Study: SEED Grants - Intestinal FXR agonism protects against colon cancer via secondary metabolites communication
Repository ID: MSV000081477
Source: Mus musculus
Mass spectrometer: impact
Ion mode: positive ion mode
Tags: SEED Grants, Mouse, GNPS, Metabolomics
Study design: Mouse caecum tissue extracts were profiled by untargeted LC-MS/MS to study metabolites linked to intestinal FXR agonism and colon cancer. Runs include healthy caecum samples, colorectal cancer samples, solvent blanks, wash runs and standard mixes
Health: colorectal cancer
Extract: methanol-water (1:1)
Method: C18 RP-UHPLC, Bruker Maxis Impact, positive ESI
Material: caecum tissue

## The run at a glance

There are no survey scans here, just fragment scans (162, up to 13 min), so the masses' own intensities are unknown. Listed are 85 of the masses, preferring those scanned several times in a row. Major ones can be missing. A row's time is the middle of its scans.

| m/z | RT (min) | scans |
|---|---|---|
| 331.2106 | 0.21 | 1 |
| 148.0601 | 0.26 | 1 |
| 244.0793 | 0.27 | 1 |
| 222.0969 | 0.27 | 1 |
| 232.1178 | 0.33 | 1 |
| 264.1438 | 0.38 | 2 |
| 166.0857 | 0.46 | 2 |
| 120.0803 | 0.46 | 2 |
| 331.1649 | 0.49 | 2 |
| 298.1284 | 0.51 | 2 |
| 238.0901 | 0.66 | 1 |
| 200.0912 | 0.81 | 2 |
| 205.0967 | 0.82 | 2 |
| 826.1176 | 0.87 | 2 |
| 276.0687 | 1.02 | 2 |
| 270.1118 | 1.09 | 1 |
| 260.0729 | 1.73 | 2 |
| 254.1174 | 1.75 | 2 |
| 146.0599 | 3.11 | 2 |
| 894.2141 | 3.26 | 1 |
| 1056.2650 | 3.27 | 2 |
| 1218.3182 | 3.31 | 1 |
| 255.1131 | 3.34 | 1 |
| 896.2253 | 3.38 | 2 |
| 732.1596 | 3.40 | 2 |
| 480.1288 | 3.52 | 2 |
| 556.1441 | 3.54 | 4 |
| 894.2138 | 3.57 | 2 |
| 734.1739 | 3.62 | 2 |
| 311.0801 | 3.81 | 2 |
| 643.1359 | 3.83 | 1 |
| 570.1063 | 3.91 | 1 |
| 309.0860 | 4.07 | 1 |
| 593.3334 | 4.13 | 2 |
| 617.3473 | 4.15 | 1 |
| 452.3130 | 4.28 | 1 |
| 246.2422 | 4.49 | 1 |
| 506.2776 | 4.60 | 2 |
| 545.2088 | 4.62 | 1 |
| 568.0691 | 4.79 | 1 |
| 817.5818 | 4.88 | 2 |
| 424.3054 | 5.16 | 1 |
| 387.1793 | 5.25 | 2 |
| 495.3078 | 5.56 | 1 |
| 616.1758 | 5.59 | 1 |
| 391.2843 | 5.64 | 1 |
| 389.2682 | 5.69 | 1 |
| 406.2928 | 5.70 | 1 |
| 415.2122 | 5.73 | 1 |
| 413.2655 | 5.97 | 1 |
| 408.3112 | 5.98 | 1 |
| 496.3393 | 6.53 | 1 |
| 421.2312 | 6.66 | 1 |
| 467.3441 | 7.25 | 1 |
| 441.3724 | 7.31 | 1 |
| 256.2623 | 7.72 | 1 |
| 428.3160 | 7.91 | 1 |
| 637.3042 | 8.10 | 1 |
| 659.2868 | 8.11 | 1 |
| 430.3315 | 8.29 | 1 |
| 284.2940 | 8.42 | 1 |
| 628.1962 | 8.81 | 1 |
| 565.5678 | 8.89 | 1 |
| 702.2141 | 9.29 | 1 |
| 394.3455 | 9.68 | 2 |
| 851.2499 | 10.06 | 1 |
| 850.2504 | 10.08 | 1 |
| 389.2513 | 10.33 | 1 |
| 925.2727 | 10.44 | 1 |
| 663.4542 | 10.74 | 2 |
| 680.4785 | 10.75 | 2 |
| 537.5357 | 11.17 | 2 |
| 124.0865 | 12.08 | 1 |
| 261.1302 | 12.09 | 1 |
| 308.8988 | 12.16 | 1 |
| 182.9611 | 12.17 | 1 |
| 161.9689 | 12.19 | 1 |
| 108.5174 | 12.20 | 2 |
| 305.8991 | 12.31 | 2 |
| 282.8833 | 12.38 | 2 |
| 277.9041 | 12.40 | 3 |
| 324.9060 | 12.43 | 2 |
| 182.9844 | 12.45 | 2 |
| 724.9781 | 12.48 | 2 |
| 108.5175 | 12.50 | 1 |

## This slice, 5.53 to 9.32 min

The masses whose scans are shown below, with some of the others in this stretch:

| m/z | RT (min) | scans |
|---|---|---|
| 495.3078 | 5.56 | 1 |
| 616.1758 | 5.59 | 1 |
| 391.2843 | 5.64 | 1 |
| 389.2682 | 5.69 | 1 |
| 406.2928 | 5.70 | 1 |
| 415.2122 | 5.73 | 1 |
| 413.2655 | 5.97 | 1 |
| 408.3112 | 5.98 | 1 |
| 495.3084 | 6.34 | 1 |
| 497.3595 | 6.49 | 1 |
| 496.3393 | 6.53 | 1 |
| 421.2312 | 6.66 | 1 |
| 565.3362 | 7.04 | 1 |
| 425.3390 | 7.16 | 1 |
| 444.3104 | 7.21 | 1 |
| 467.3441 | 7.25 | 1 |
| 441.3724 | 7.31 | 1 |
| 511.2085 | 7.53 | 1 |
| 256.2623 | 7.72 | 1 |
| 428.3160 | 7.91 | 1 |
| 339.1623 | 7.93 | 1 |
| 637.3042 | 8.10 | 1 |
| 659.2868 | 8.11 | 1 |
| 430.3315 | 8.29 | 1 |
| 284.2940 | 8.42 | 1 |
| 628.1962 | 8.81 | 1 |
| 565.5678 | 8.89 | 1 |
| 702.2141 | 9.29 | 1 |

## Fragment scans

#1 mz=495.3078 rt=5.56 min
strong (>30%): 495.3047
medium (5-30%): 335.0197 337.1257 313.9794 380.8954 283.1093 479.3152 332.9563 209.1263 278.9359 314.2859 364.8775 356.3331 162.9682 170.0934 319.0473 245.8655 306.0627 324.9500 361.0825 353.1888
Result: Best ion formula, uncertain: C29H44NaO5+. This ion alone may not settle the call.

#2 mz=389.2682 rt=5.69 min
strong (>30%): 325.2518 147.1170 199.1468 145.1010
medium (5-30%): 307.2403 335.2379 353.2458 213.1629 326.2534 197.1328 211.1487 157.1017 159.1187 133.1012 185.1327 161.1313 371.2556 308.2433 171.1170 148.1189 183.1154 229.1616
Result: Tentatively 3,12-Diketocholanic acid, CC(CCC(=O)O)C1CCC2C3CCC4CC(=O)CCC4(C)C3CC(=O)C12C (C24H36O4, [M+H]+). Likely class: Steroids and steroid derivatives.
Ranked candidates for C24H36O4 [M+H]+:
3,12-Diketocholanic acid, CC(CCC(=O)O)C1CCC2C3CCC4CC(=O)CCC4(C)C3CC(=O)C12C, p=69%
7,12-Dioxo-5beta-cholan-24-oic acid, CC(CCC(=O)O)C1CCC2C3C(=O)CC4CCCCC4(C)C3CC(=O)C12C, p=3%
something else, p=28%
Peak assignments:
133.1012: C10H13+
145.1010: C11H13+
147.1170: C11H15+
157.1017: C12H13+
161.1313: C12H17+
171.1170: C13H15+
183.1154: C14H15+
185.1327: C14H17+
197.1328: C15H17+
199.1468: C15H19+
213.1629: C16H21+
307.2403: C23H31+
325.2518: C23H33O+
353.2458: C24H33O2+

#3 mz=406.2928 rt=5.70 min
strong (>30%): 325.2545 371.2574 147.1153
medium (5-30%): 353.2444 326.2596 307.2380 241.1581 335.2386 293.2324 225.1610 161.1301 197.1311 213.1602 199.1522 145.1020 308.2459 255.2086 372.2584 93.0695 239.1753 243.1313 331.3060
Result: Best ion formula, uncertain: C24H40NO4+. This scan alone may not settle the call.

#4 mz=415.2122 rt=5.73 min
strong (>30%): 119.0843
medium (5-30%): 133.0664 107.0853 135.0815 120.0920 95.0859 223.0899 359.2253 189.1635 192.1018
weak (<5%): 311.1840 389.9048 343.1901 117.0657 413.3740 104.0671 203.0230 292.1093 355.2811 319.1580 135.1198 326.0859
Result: Composition C24H31O6+; not identified further. This scan alone may not settle the call.
Peak assignments:
95.0859: C7H11+
107.0853: C8H11+
119.0843: C9H11+
189.1635: C14H21+
311.1840: C17H27O5+
343.1901: C21H27O4+

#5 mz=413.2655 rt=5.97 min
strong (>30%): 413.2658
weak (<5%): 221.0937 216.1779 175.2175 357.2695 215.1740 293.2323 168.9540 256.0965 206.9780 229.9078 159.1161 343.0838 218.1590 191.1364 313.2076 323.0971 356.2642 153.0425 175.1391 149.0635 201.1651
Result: Best ion formula, uncertain: C24H38NaO4+. This scan alone may not settle the call.

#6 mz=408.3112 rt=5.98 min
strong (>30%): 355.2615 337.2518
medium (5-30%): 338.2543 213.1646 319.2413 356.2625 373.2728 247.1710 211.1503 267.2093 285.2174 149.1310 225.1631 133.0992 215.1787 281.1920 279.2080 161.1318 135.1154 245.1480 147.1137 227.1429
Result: [M+NH4]+ of C24H38O4; a weak lead is 7alpha-hydroxy-3-oxo-5beta-cholan-24-oate, CC(CCC(=O)O)C1CCC2C3C(O)CC4CC(=O)CCC4(C)C3CCC12C or something close to it. Likely class: Steroids and steroid derivatives. This scan alone may not settle the call.
Peak assignments:
161.1318: C12H17+
215.1787: C16H23+
319.2413: C24H31+
337.2518: C24H33O+
355.2615: C24H35O2+
373.2728: C24H37O3+

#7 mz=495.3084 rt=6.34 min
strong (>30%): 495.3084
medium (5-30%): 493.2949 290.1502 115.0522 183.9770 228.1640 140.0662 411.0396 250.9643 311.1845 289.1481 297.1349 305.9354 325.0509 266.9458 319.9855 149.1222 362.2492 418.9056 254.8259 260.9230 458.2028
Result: Best ion formula, uncertain: C29H44NaO5+. This ion alone may not settle the call.

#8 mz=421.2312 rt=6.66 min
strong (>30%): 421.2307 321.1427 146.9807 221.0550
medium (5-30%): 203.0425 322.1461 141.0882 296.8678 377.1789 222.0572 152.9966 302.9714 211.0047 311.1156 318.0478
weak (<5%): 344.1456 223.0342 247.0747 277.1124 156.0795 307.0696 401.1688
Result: Tentatively Tri(butoxyethyl)phosphate, CCCCOCCOP(=O)(OCCOCCCC)OCCOCCCC (C18H39O7P, [M+Na]+). Likely class: Organic phosphoric acids and derivatives. This scan alone may not settle the call.
Ranked candidates for C18H39O7P [M+Na]+:
Tri(butoxyethyl)phosphate, CCCCOCCOP(=O)(OCCOCCCC)OCCOCCCC, p=63%
something else, p=37%
Peak assignments:
141.0882: C6H14NaO2+
146.9807: C2H5NaO4P+
221.0550: C6H15NaO5P+
223.0342: C5H13NaO6P+
321.1427: C12H27NaO6P+
421.2307: precursor

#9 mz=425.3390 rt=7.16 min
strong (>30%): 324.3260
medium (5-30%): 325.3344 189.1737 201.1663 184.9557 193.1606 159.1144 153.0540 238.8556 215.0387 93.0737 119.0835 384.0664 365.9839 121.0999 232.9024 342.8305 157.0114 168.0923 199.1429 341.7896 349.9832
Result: Best ion formula, uncertain: C29H45O2+. This scan alone may not settle the call. Much of the strong signal is not assigned to this ion.

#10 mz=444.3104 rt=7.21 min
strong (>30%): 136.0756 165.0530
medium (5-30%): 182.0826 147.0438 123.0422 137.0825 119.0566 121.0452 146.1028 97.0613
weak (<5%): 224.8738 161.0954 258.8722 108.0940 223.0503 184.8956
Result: Likely the lipid FA 18:2 amide of tyrosine (C27H41NO4, [M+H]+). This scan alone may not settle the call.
Peak assignments:
136.0756: C8H10NO+
147.0438: C9H7O2+
161.0954: C11H13O+

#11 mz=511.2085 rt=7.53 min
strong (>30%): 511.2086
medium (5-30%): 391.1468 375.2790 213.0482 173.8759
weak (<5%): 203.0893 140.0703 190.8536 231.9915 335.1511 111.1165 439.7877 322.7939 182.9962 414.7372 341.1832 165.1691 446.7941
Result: Best ion formula, uncertain: C30H32NaO6+. This ion alone may not settle the call.

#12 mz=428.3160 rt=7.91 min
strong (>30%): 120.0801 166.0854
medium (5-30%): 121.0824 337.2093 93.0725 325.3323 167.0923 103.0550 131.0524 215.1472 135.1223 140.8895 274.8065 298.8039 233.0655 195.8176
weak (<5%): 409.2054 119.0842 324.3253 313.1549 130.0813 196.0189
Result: Ion C27H42NO3+, likely [M+H]+ of C27H41NO3; structure open. Likely class: Carboxylic acids and derivatives. This scan alone may not settle the call.
Peak assignments:
120.0801: C8H10N+
166.0854: C9H12NO2+

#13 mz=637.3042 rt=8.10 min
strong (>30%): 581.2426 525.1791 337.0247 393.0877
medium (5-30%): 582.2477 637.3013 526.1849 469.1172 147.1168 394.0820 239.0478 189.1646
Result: Best ion formula, uncertain: C33H51O8P2+.
Ranked candidates for C33H50O8P2 [M+H]+:
CC(C)(C)c1ccc(OP2(=O)OCC3(CO2)COP(=O)(Oc2ccc(C(C)(C)C)cc2C(C)(C)C)OC3)c(C(C)(C)C)c1, p=47%
something else, p=53%
Peak assignments:
147.1168: C11H15+
337.0247: C18H10O5P+
469.1172: C21H27O8P2+
525.1791: C25H35O8P2+
581.2426: C29H43O8P2+
637.3013: precursor

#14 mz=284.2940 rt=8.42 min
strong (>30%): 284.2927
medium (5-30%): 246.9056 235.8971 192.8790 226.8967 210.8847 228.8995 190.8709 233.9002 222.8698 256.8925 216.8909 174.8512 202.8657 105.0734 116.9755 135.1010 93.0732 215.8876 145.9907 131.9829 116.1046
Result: Best ion formula, uncertain: C18H38NO+.

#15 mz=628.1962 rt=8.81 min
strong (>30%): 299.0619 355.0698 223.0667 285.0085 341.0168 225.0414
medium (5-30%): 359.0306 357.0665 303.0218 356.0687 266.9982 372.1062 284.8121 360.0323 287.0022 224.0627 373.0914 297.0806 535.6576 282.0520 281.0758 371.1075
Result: Reads as siloxane background ion.

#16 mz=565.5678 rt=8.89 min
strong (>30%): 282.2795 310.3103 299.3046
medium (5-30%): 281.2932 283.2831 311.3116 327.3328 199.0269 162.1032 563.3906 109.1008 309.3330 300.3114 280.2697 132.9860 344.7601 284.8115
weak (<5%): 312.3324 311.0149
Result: Composition C36H73N2O2+; not identified further.

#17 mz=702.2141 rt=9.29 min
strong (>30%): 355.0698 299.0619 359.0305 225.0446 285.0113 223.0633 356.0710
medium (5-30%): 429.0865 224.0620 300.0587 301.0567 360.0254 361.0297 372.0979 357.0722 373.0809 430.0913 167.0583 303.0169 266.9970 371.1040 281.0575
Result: Reads as siloxane background ion.

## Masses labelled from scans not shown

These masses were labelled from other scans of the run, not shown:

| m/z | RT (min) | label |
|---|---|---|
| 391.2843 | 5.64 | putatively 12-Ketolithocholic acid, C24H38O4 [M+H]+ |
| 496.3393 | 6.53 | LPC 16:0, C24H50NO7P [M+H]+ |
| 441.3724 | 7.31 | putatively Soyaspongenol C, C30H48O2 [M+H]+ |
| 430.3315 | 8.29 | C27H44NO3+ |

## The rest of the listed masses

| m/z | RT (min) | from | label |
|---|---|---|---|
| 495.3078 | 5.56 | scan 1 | tentatively C29H44NaO5+ |
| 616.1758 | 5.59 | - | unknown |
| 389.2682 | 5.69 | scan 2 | tentatively 3,12-Diketocholanic acid, C24H36O4 [M+H]+ |
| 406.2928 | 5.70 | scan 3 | tentatively C24H40NO4+ |
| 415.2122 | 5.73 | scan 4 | probably C24H31O6+ |
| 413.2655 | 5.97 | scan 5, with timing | probably [M+Na]+ of the molecule that gives 408.3112 (tentatively 7alpha-hydroxy-3-oxo-5beta-cholan-24-oate or an isomer) |
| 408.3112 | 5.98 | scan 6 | tentatively 7alpha-hydroxy-3-oxo-5beta-cholan-24-oate or an isomer, C24H38O4 [M+NH4]+ |
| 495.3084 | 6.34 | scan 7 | tentatively C29H44NaO5+ |
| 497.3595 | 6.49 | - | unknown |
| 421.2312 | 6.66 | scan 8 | tentatively Tri(butoxyethyl)phosphate, C18H39O7P [M+Na]+, usually a lab contaminant |
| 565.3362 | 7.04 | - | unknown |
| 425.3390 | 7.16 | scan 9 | tentatively C29H45O2+ (the spectrum may be mixed) |
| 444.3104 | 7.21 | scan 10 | likely FA 18:2 amide of tyrosine, C27H41NO4 [M+H]+ |
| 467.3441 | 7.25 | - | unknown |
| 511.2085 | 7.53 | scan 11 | tentatively C30H32NaO6+ |
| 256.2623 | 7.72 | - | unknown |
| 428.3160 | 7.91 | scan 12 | probably C27H41NO3 [M+H]+ |
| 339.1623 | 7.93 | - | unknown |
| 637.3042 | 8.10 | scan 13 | tentatively C33H51O8P2+ |
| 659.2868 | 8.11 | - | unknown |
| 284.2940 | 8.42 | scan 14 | tentatively C18H38NO+ |
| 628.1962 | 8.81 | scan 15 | probably a siloxane background ion |
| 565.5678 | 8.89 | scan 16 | probably C36H73N2O2+ |
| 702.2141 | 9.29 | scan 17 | probably a siloxane background ion |

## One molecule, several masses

- At 5.98 min, 2 masses probably come from one molecule, tentatively 7alpha-hydroxy-3-oxo-5beta-cholan-24-oate or an isomer (C24H38O4): 408.3112 [M+NH4]+ and 413.2655 [M+Na]+.